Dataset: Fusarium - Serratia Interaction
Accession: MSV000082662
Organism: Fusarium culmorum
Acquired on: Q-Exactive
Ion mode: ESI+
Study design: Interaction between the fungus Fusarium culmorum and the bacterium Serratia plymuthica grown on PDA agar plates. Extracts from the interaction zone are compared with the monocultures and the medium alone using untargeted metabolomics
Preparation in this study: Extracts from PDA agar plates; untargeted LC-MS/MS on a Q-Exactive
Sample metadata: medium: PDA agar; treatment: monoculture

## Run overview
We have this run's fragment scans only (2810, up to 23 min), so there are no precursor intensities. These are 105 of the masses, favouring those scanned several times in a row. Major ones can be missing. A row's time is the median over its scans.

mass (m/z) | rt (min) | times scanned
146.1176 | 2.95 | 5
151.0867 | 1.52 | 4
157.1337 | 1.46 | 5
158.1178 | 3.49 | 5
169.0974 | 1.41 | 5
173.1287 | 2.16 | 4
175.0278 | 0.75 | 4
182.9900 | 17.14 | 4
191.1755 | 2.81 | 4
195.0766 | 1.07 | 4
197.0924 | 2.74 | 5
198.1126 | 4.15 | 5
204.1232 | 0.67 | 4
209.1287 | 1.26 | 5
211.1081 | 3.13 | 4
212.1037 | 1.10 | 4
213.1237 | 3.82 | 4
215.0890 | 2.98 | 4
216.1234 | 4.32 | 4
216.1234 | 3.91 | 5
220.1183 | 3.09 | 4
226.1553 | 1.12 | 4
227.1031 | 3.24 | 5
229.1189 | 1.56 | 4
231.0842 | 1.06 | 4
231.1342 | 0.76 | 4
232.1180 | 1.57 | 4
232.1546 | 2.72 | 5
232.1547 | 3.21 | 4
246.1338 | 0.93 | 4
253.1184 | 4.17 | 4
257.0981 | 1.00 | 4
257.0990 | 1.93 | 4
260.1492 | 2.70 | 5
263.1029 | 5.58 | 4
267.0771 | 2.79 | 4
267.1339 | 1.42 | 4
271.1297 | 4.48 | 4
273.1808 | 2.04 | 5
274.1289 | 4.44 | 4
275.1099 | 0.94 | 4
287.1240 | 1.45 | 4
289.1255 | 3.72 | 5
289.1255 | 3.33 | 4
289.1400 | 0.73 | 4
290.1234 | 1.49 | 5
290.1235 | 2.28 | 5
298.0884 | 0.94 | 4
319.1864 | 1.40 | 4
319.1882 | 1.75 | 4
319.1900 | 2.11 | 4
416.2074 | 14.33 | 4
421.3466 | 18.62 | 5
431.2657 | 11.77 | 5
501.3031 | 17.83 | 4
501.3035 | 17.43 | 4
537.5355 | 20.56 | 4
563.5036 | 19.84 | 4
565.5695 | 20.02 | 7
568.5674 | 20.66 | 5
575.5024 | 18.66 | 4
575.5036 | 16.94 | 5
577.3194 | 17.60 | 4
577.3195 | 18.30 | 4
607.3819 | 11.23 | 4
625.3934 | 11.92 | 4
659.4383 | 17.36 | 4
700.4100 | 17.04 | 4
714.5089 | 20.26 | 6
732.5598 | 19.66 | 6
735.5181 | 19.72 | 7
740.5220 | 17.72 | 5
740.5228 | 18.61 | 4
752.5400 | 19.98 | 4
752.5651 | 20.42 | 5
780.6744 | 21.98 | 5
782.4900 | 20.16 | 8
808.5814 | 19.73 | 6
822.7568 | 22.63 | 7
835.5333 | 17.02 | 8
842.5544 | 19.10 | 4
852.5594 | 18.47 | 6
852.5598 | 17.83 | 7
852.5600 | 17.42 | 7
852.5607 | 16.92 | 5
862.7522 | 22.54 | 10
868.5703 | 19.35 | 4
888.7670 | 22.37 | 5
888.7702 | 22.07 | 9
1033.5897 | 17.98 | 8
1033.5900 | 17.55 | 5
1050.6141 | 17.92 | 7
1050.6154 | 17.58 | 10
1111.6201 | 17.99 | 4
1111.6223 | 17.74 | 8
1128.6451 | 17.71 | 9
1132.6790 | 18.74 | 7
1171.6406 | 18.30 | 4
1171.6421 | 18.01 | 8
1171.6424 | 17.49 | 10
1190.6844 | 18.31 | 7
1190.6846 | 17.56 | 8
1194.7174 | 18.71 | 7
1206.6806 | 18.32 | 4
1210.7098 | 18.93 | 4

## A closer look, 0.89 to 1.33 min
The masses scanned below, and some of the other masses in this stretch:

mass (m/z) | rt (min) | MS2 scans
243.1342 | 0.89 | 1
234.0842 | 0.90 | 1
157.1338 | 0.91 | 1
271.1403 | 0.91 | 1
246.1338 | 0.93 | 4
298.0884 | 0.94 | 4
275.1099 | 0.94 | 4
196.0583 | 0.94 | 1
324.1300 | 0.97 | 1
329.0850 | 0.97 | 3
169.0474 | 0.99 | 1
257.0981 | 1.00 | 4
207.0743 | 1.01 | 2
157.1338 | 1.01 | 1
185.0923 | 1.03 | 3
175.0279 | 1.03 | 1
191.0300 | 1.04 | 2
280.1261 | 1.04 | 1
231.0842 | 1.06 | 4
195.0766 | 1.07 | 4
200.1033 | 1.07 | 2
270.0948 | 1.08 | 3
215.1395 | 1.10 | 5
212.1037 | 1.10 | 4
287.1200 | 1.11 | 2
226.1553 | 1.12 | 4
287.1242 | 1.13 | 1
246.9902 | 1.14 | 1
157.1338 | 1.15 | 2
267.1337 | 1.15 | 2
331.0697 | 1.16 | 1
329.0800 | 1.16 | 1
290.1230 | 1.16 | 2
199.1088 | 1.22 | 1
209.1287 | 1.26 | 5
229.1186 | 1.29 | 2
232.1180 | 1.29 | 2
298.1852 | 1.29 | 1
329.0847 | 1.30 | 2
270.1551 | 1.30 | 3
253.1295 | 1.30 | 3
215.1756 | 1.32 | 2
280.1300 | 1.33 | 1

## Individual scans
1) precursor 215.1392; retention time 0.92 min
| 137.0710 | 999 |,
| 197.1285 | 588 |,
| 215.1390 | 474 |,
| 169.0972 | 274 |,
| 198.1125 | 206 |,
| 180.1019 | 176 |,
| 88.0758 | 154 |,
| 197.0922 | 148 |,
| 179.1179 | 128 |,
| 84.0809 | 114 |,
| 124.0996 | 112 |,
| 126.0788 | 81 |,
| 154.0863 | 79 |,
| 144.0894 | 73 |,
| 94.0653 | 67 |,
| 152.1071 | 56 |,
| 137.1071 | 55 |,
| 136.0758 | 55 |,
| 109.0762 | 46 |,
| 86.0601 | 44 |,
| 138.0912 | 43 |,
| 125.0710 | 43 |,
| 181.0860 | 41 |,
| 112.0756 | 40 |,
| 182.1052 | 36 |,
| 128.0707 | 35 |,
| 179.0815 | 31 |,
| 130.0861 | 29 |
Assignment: Ion C10H19N2O3+, likely [M+H]+ of C10H18N2O3; structure open.
Annotated peaks: 84.0809 C5H10N+; 86.0601 C4H8NO+; 88.0758 C4H10NO+; 94.0653 C6H8N+; 109.0762 C6H9N2+; 112.0756 C6H10NO+; 125.0710 C6H9N2O+ (loss of C4H10O2); 136.0758 C8H10NO+; 137.0710 C7H9N2O+; 137.1071 C8H13N2+ (loss of C2H6O3); 138.0912 C8H12NO+ (loss of C2H7NO2); 152.1071 C9H14NO+ (loss of CH5NO2); 154.0863 C8H12NO2+ (loss of C2H7NO); 169.0972 C8H13N2O2+ (loss of C2H6O); 179.1179 C10H15N2O+ (loss of 2 H2O); 180.1019 C10H14NO2+ (loss of H2O + NH3); 197.1285 C10H17N2O2+ (loss of H2O); 198.1125 C10H16NO3+ (loss of NH3); 215.1390 C10H19N2O3+ (precursor)
Structure candidates for C10H18N2O3 [M+H]+, most likely first: 8% Dethiobiotin, CC1NC(=O)NC1CCCCCC(=O)O; 5% 6-amino-2-(cyclopropanecarbonylamino)hexanoic acid, NCCCCC(NC(=O)C1CC1)C(=O)O; 87% something else

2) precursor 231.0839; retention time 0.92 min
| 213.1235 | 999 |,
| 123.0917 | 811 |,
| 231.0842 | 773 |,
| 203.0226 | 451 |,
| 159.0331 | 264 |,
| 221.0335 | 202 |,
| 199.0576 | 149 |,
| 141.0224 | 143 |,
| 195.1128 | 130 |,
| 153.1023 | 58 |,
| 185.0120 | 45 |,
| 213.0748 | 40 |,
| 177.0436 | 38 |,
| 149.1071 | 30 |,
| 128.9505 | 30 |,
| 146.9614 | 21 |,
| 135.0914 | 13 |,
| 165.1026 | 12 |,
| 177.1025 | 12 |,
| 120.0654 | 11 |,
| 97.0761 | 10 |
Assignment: Ion formula C8H16NaO6+; adduct and structure open. This ion alone may not settle the call. Some main peaks are unassigned, so the spectrum may be mixed.

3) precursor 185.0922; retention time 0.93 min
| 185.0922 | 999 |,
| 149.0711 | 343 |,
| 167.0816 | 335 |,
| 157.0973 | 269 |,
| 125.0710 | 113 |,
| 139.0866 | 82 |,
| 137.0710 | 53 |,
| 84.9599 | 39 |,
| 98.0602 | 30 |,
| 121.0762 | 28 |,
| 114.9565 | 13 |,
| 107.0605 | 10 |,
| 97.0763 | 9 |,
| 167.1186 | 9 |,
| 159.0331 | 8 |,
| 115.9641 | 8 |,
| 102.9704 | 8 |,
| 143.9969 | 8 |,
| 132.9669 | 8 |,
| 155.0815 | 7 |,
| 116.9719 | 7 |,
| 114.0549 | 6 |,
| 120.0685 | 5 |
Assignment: Ion formula C8H13N2O3+; adduct and structure open.
Annotated peaks: 98.0602 C5H8NO+ (loss of C3H5NO2); 121.0762 C7H9N2+ (loss of CH2O2 + H2O); 125.0710 C6H9N2O+ (loss of C2H4O2); 137.0710 C7H9N2O+ (loss of CH4O2); 139.0866 C7H11N2O+ (loss of CH2O2); 149.0711 C8H9N2O+ (loss of 2 H2O); 157.0973 C7H13N2O2+ (loss of CO); 167.0816 C8H11N2O2+ (loss of H2O); 185.0922 C8H13N2O3+ (precursor)

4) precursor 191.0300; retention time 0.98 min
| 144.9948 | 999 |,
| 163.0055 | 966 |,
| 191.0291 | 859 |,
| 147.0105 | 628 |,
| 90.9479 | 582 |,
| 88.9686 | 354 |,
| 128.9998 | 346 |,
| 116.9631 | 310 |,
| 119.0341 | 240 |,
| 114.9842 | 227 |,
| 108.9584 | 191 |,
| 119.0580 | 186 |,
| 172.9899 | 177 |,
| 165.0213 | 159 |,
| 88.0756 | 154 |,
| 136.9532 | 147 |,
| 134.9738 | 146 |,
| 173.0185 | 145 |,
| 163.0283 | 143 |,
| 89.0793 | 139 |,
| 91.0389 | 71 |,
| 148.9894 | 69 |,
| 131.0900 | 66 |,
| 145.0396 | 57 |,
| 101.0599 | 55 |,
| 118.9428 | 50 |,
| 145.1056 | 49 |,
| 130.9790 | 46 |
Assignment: Neutral losses: H2O to 173.0185. Small ions: 119.0341 C4H7O4+, 91.0389 C3H7O3+.

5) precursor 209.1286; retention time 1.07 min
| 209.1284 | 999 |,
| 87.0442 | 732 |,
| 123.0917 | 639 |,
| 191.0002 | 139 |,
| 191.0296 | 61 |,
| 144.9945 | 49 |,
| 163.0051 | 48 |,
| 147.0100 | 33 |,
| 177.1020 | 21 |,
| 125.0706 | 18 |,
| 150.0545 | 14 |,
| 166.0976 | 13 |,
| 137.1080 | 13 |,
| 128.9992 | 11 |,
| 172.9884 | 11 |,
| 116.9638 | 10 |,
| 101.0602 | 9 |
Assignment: Ion formula C11H17N2O2+; adduct and structure open.
Annotated peaks: 87.0442 C4H7O2+; 123.0917 C7H11N2+ (loss of C4H6O2); 209.1284 C11H17N2O2+ (precursor)
Structure candidates for C11H17N2O2 [M]+, most likely first: 13% CC(=O)OCC[n+]1ccc(N(C)C)cc1 (in silico); 3% CN(C)c1cc[n+](CCCC(=O)O)cc1 (in silico); 84% something else

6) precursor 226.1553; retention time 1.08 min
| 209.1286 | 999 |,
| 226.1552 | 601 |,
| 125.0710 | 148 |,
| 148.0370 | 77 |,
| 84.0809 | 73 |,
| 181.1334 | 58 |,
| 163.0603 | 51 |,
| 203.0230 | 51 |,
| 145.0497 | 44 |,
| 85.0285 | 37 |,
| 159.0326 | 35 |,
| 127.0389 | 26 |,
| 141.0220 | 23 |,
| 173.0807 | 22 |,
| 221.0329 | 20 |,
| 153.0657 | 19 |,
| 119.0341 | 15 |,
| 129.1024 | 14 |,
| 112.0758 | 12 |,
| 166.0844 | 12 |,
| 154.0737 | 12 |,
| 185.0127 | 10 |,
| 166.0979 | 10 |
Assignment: Ion C11H20N3O2+, likely [M+H]+ of C11H19N3O2; structure open. Likely class: Carboxylic acids and derivatives.
Annotated peaks: 84.0809 C5H10N+; 125.0710 C6H9N2O+; 181.1334 C10H17N2O+ (loss of CH3NO); 209.1286 C11H17N2O2+ (loss of NH3); 226.1552 C11H20N3O2+ (precursor)
Structure candidates for C11H19N3O2 [M+H]+, most likely first: 40% NCCCCC1NC(=O)C2CCCN2C1=O; 60% something else

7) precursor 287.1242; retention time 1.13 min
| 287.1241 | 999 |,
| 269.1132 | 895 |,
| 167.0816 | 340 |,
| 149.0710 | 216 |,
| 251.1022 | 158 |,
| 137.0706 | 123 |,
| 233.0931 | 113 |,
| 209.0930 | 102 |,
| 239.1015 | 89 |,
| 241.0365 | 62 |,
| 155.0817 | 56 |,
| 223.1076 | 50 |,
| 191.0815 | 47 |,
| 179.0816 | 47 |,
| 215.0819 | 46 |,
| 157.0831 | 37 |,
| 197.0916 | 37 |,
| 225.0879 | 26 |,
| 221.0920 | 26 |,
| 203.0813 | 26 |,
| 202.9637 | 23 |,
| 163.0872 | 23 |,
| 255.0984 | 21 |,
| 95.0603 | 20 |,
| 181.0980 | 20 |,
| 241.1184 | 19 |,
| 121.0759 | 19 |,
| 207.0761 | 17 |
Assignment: Ion C12H19N2O6+, likely [M+H]+ of C12H18N2O6; structure open.
Annotated peaks: 137.0706 C7H9N2O+; 149.0710 C8H9N2O+; 155.0817 C7H11N2O2+; 167.0816 C8H11N2O2+; 179.0816 C9H11N2O2+; 191.0815 C10H11N2O2+; 197.0916 C9H13N2O3+ (loss of C3H6O3); 209.0930 C10H13N2O3+ (loss of C2H6O3); 215.0819 C12H11N2O2+; 223.1076 C11H15N2O3+ (loss of CH2O2 + H2O); 233.0931 C12H13N2O3+ (loss of 3 H2O); 251.1022 C12H15N2O4+ (loss of 2 H2O); 269.1132 C12H17N2O5+ (loss of H2O); 287.1241 C12H19N2O6+ (precursor)

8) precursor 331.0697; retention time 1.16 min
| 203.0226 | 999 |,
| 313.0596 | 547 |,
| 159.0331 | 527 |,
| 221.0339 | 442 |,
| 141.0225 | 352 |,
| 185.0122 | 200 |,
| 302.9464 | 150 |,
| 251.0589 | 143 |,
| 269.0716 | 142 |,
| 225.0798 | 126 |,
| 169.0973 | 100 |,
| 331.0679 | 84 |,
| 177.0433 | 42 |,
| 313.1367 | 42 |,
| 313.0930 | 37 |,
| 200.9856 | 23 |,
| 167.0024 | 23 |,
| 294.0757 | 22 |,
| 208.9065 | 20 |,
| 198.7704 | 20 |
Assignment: Neutral losses: H2O to 313.0596, C6H10O4 to 185.0122. Small ions: 169.0973 C8H13N2O2+.

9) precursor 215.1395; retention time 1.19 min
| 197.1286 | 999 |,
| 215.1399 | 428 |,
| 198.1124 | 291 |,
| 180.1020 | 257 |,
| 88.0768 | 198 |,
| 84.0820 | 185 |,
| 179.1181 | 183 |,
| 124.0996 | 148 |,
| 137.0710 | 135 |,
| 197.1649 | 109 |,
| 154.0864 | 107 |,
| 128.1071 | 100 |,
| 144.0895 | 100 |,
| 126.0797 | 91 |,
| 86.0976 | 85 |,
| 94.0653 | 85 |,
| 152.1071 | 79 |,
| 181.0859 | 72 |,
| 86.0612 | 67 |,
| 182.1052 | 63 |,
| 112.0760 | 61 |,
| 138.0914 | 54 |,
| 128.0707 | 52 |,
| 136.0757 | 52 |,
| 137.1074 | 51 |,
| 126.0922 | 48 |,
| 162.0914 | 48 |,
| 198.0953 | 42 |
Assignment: Ion C10H19N2O3+, likely [M+H]+ of C10H18N2O3; structure open.
Annotated peaks: 94.0653 C6H8N+; 112.0760 C6H10NO+; 126.0922 C7H12NO+ (loss of C3H7NO2); 128.0707 C6H10NO2+ (loss of C4H9NO); 128.1071 C7H14NO+ (loss of C3H5NO2); 136.0757 C8H10NO+; 137.0710 C7H9N2O+; 137.1074 C8H13N2+ (loss of C2H6O3); 138.0914 C8H12NO+ (loss of C2H7NO2); 152.1071 C9H14NO+ (loss of CH5NO2); 154.0864 C8H12NO2+ (loss of C2H7NO); 162.0914 C10H12NO+ (loss of 2 H2O + NH3); 179.1181 C10H15N2O+ (loss of 2 H2O); 180.1020 C10H14NO2+ (loss of H2O + NH3); 197.1286 C10H17N2O2+ (loss of H2O); 198.1124 C10H16NO3+ (loss of NH3); 215.1399 C10H19N2O3+ (precursor)
Structure candidates for C10H18N2O3 [M+H]+, most likely first: 8% Dethiobiotin, CC1NC(=O)NC1CCCCCC(=O)O; 5% 6-amino-2-(cyclopropanecarbonylamino)hexanoic acid, NCCCCC(NC(=O)C1CC1)C(=O)O; 87% something else

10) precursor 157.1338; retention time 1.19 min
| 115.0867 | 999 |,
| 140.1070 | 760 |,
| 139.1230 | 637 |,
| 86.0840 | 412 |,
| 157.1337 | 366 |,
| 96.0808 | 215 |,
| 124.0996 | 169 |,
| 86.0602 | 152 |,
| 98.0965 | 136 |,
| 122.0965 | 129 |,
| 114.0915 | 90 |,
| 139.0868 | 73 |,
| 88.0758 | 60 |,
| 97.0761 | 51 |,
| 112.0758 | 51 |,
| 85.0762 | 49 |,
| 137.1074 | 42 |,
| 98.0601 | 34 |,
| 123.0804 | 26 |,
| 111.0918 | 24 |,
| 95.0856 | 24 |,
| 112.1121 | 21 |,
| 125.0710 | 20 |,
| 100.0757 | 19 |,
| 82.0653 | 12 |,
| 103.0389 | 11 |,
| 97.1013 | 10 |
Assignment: Ion C8H17N2O+, likely [M+H]+ of C8H16N2O; structure open.
Annotated peaks: 85.0762 C4H9N2+ (loss of C4H8O); 86.0602 C4H8NO+ (loss of C4H9N); 88.0758 C4H10NO+ (loss of C4H7N); 96.0808 C6H10N+ (loss of C2H7NO); 97.0761 C5H9N2+ (loss of C3H8O); 98.0965 C6H12N+ (loss of C2H5NO); 112.0758 C6H10NO+ (loss of C2H7N); 114.0915 C6H12NO+ (loss of C2H5N); 115.0867 C5H11N2O+ (loss of C3H6); 122.0965 C8H12N+ (loss of H2O + NH3); 139.1230 C8H15N2+ (loss of H2O); 140.1070 C8H14NO+ (loss of NH3); 157.1337 C8H17N2O+ (precursor)

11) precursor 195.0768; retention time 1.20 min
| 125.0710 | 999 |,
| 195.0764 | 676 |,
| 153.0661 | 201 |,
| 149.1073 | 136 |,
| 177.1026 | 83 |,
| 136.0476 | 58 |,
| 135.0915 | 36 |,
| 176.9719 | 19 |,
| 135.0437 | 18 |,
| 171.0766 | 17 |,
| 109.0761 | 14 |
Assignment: Ion formula C9H11N2O3+; adduct and structure open.
Annotated peaks: 125.0710 C6H9N2O+ (loss of C3H2O2); 153.0661 C7H9N2O2+ (loss of C2H2O); 195.0764 C9H11N2O3+ (precursor)

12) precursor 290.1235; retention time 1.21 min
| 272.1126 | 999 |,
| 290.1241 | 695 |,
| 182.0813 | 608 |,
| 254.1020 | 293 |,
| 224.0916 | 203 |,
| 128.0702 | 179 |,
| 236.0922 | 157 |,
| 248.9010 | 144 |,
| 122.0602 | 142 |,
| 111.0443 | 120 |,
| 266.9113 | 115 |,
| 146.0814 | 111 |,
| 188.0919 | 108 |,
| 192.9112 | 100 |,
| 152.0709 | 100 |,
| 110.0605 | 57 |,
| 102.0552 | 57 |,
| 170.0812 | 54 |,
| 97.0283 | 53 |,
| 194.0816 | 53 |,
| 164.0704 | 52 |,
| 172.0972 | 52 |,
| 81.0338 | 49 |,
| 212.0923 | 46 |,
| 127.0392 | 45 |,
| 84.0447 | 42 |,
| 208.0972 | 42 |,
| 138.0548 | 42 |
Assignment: Ion formula C12H20NO7+; adduct and structure open.
Annotated peaks: 81.0338 C5H5O+; 84.0447 C4H6NO+; 97.0283 C5H5O2+; 102.0552 C4H8NO2+; 110.0605 C6H8NO+; 111.0443 C6H7O2+; 122.0602 C7H8NO+; 127.0392 C6H7O3+; 128.0702 C6H10NO2+; 138.0548 C7H8NO2+; 146.0814 C6H12NO3+; 152.0709 C8H10NO2+; 164.0704 C9H10NO2+; 170.0812 C8H12NO3+; 172.0972 C8H14NO3+; 182.0813 C9H12NO3+; 188.0919 C8H14NO4+; 194.0816 C10H12NO3+; 208.0972 C11H14NO3+; 212.0923 C10H14NO4+ (loss of C2H6O3); 224.0916 C11H14NO4+; 236.0922 C12H14NO4+ (loss of 3 H2O); 254.1020 C12H16NO5+ (loss of 2 H2O); 272.1126 C12H18NO6+ (loss of H2O); 290.1241 C12H20NO7+ (precursor)

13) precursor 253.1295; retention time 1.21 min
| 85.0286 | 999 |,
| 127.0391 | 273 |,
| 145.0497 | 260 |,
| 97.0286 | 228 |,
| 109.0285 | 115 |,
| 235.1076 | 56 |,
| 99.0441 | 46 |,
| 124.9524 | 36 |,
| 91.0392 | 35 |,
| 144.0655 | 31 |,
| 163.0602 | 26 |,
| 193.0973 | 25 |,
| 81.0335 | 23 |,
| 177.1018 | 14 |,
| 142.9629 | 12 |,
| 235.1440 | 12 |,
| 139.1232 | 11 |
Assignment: Ion C10H21O7+, likely [M+H]+ of C10H20O7; structure open.
Annotated peaks: 85.0286 C4H5O2+; 97.0286 C5H5O2+; 99.0441 C5H7O2+; 109.0285 C6H5O2+; 127.0391 C6H7O3+

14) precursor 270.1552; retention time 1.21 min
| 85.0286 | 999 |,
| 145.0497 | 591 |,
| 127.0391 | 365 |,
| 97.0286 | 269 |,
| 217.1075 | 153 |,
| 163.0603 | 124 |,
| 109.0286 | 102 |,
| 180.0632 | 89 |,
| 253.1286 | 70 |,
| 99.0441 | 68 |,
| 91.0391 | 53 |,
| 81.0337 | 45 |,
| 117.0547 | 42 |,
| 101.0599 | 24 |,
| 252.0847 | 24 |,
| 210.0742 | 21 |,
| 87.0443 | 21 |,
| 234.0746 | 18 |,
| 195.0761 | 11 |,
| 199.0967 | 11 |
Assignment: Elutes with scan 13, and the two masses fit one molecule, C10H20O7, as [M+H]+ there and [M+NH4]+ here. That would make the ion C10H24NO7+.
Annotated peaks: 81.0337 C5H5O+; 85.0286 C4H5O2+; 91.0391 C3H7O3+; 97.0286 C5H5O2+; 99.0441 C5H7O2+; 109.0286 C6H5O2+; 117.0547 C5H9O3+; 127.0391 C6H7O3+; 145.0497 C6H9O4+; 217.1075 C10H17O5+ (loss of 2 H2O + NH3); 253.1286 C10H21O7+ (loss of NH3)

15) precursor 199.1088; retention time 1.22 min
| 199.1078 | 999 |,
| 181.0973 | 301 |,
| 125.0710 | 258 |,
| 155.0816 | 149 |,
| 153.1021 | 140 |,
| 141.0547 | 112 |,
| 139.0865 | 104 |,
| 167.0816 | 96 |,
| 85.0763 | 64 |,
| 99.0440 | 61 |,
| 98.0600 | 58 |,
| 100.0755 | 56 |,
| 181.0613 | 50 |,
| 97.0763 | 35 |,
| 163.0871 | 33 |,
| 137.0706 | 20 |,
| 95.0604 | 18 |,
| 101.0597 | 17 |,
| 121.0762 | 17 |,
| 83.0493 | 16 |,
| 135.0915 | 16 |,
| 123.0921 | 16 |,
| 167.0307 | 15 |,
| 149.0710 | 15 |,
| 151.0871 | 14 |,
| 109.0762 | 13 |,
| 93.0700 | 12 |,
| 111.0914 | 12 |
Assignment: Ion formula C9H15N2O3+; adduct and structure open.
Annotated peaks: 83.0493 C5H7O+; 85.0763 C4H9N2+; 95.0604 C5H7N2+; 97.0763 C5H9N2+; 98.0600 C5H8NO+; 99.0440 C5H7O2+; 100.0755 C5H10NO+ (loss of C4H5NO2); 101.0597 C5H9O2+ (loss of C4H6N2O); 109.0762 C6H9N2+ (loss of C3H6O3); 121.0762 C7H9N2+ (loss of C2H6O3); 123.0921 C7H11N2+ (loss of C2H4O3); 125.0710 C6H9N2O+ (loss of C3H6O2); 135.0915 C8H11N2+ (loss of CH2O2 + H2O); 137.0706 C7H9N2O+ (loss of C2H6O2); 139.0865 C7H11N2O+ (loss of C2H4O2); 141.0547 C7H9O3+ (loss of C2H6N2); 149.0710 C8H9N2O+; 151.0871 C8H11N2O+ (loss of CH4O2); 153.1021 C8H13N2O+ (loss of CH2O2); 155.0816 C7H11N2O2+ (loss of C2H4O); 163.0871 C9H11N2O+ (loss of 2 H2O); 167.0816 C8H11N2O2+ (loss of CH4O); 181.0973 C9H13N2O2+ (loss of H2O); 199.1078 C9H15N2O3+ (precursor)

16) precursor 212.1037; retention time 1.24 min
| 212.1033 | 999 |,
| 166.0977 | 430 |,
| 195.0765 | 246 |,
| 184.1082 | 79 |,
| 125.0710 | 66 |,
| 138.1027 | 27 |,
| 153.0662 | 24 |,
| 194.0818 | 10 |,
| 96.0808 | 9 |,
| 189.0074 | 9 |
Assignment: Ion C9H14N3O3+, likely [M+H]+ of C9H13N3O3; structure open. Likely class: Carboxylic acids and derivatives.
Annotated peaks: 125.0710 C6H9N2O+ (loss of C3H5NO2); 138.1027 C7H12N3+ (loss of C2H2O3); 153.0662 C7H9N2O2+ (loss of C2H5NO); 166.0977 C8H12N3O+ (loss of CH2O2); 184.1082 C8H14N3O2+ (loss of CO); 195.0765 C9H11N2O3+ (loss of NH3); 212.1033 C9H14N3O3+ (precursor)

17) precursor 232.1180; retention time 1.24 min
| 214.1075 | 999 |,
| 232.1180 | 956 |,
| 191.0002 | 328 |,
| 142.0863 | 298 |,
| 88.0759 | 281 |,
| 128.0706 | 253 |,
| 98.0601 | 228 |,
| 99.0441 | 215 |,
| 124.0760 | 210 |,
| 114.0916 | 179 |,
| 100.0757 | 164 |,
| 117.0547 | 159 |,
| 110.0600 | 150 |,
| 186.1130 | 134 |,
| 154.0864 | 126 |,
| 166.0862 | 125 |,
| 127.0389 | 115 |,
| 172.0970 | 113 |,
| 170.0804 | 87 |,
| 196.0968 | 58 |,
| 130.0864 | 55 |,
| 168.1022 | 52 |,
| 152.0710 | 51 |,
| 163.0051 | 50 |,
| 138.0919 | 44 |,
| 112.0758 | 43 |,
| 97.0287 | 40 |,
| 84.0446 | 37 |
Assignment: Ion formula C10H18NO5+; adduct and structure open.
Annotated peaks: 88.0759 C4H10NO+; 98.0601 C5H8NO+; 99.0441 C5H7O2+; 100.0757 C5H10NO+; 110.0600 C6H8NO+; 112.0758 C6H10NO+; 114.0916 C6H12NO+; 117.0547 C5H9O3+; 124.0760 C7H10NO+; 127.0389 C6H7O3+; 128.0706 C6H10NO2+; 130.0864 C6H12NO2+; 138.0919 C8H12NO+ (loss of C2H6O4); 142.0863 C7H12NO2+ (loss of C3H6O3); 152.0710 C8H10NO2+; 154.0864 C8H12NO2+ (loss of C2H6O3); 166.0862 C9H12NO2+; 168.1022 C9H14NO2+ (loss of CH2O2 + H2O); 170.0804 C8H12NO3+ (loss of C2H6O2); 172.0970 C8H14NO3+ (loss of C2H4O2); 186.1130 C9H16NO3+ (loss of CH2O2); 196.0968 C10H14NO3+ (loss of 2 H2O); 214.1075 C10H16NO4+ (loss of H2O); 232.1180 C10H18NO5+ (precursor)
Structure candidates for C10H19NO6 [M+H-H2O]+, most likely first: 14% CC(=O)C(C)NC(C=O)C(O)C(O)C(O)CO (in silico); 6% 3,4,5,6-tetrahydroxy-1-morpholin-4-ylhexan-2-one, O=C(CN1CCOCC1)C(O)C(O)C(O)CO; 80% something else

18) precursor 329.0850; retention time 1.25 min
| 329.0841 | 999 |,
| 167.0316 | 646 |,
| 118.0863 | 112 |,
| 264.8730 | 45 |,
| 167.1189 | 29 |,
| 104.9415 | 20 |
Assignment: Ion C12H18NaO9+, likely [M+Na]+ of C12H18O9; structure open.
Annotated peaks: 167.0316 C6H8NaO4+; 329.0841 C12H18NaO9+ (precursor)
Structure candidates for C12H18O9 [M+Na]+, most likely first: 10% Penicitriketo, CC(=O)C1(O)C=C(OC2OC(CO)C(O)C(O)C2O)CO1; 3% CC1OC(CO)=C(OC2OC(CO)C(O)C(O)C2O)C1=O; 3% CC1=C(OC2OC(CO)C(O)C(O)C2O)C(=O)C(O)CO1 (in silico); 84% something else

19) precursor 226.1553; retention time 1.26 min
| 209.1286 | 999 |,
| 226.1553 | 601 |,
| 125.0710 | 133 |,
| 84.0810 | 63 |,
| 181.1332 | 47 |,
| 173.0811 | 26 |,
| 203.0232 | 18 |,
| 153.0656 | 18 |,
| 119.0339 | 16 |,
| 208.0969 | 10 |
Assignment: Ion C11H20N3O2+, likely [M+H]+ of C11H19N3O2; structure open. Likely class: Carboxylic acids and derivatives.
Annotated peaks: 84.0810 C5H10N+; 125.0710 C6H9N2O+; 181.1332 C10H17N2O+ (loss of CH3NO); 209.1286 C11H17N2O2+ (loss of NH3); 226.1553 C11H20N3O2+ (precursor)
Structure candidates for C11H19N3O2 [M+H]+, most likely first: 40% NCCCCC1NC(=O)C2CCCN2C1=O; 60% something else

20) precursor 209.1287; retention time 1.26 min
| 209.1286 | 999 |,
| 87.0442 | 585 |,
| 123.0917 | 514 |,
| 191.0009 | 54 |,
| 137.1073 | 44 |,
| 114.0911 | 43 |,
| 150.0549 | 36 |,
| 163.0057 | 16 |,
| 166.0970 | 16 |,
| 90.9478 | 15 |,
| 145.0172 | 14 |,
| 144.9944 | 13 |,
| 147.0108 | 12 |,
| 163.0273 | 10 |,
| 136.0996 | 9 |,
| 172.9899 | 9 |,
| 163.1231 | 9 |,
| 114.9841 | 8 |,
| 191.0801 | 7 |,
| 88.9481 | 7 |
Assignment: Ion formula C11H17N2O2+; adduct and structure open.
Annotated peaks: 87.0442 C4H7O2+; 114.0911 C6H12NO+ (loss of C5H5NO); 123.0917 C7H11N2+ (loss of C4H6O2); 137.1073 C8H13N2+ (loss of C3H4O2); 150.0549 C8H8NO2+ (loss of C3H9N); 209.1286 C11H17N2O2+ (precursor)
Structure candidates for C11H17N2O2 [M]+, most likely first: 13% CC(=O)OCC[n+]1ccc(N(C)C)cc1 (in silico); 3% CN(C)c1cc[n+](CCCC(=O)O)cc1 (in silico); 84% something else

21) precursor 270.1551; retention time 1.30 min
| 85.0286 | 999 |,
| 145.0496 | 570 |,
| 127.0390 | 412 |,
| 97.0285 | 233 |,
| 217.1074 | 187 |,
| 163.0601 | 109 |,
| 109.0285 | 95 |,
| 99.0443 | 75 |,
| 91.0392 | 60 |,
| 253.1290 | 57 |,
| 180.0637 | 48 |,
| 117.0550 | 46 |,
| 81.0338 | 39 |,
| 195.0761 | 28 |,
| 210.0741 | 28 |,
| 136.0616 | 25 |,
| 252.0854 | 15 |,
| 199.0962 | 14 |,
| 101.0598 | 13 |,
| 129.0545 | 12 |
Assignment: Appears at about the same time as scan 13, and the two masses fit one molecule, C10H20O7, as [M+H]+ there and [M+NH4]+ here. That would make the ion C10H24NO7+.
Annotated peaks: 85.0286 C4H5O2+; 91.0392 C3H7O3+; 97.0285 C5H5O2+; 99.0443 C5H7O2+; 109.0285 C6H5O2+; 117.0550 C5H9O3+; 127.0390 C6H7O3+; 145.0496 C6H9O4+; 217.1074 C10H17O5+ (loss of 2 H2O + NH3); 253.1290 C10H21O7+ (loss of NH3)

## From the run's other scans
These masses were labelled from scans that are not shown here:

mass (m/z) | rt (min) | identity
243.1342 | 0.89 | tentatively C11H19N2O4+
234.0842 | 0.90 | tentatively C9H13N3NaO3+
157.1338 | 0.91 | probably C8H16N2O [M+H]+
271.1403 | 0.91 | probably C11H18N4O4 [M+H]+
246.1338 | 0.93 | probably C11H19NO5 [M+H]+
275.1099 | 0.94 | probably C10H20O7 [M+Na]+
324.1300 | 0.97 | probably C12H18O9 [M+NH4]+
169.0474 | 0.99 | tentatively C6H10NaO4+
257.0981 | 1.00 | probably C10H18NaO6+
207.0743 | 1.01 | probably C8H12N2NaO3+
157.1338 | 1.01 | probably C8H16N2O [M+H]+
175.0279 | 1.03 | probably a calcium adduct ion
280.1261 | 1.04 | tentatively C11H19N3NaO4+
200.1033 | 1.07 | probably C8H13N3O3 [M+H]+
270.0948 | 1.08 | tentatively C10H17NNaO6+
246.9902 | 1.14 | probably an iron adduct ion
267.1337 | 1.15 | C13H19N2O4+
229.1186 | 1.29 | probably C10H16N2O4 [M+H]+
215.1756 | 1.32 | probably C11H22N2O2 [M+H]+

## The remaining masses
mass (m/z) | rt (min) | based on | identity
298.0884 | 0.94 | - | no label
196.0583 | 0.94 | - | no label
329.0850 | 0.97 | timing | probably [M+Na]+ of the molecule that gives 324.1300 (C12H18O9)
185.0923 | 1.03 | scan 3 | C8H13N2O3+
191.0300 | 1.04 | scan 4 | no label
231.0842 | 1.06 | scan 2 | probably C8H16NaO6+ (the spectrum may be mixed)
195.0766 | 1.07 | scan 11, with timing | probably [M+H-NH3]+ of the molecule that gives 212.1037 (C9H13N3O3)
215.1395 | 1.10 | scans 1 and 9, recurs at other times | probably C10H18N2O3 [M+H]+ (perhaps background, or a peak's tail)
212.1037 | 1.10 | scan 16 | probably C9H13N3O3 [M+H]+
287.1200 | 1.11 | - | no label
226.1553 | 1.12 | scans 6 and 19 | probably C11H19N3O2 [M+H]+
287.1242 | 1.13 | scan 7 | probably C12H18N2O6 [M+H]+
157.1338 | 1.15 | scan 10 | probably C8H16N2O [M+H]+
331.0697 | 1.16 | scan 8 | no label
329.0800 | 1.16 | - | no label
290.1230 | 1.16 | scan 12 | C12H20NO7+
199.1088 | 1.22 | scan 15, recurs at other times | C9H15N2O3+ (perhaps background, or a peak's tail)
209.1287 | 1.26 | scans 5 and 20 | C11H17N2O2+
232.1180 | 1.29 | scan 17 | C10H18NO5+
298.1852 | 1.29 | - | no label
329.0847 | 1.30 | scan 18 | probably C12H18O9 [M+Na]+
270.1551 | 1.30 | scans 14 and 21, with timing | probably [M+NH4]+ of the molecule that gives 253.1295 (C10H20O7)
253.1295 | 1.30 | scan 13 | probably C10H20O7 [M+H]+
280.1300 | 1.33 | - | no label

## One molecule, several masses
- At 0.97 min, 2 masses probably come from one molecule, C12H18O9: 324.1300 [M+NH4]+ and 329.0850 [M+Na]+.
- At 1.10 min, 2 masses probably come from one molecule, C9H13N3O3: 212.1037 [M+H]+ and 195.0766 [M+H-NH3]+.
- At 1.30 min, 2 masses probably come from one molecule, C10H20O7: 253.1295 [M+H]+ and 270.1551 [M+NH4]+.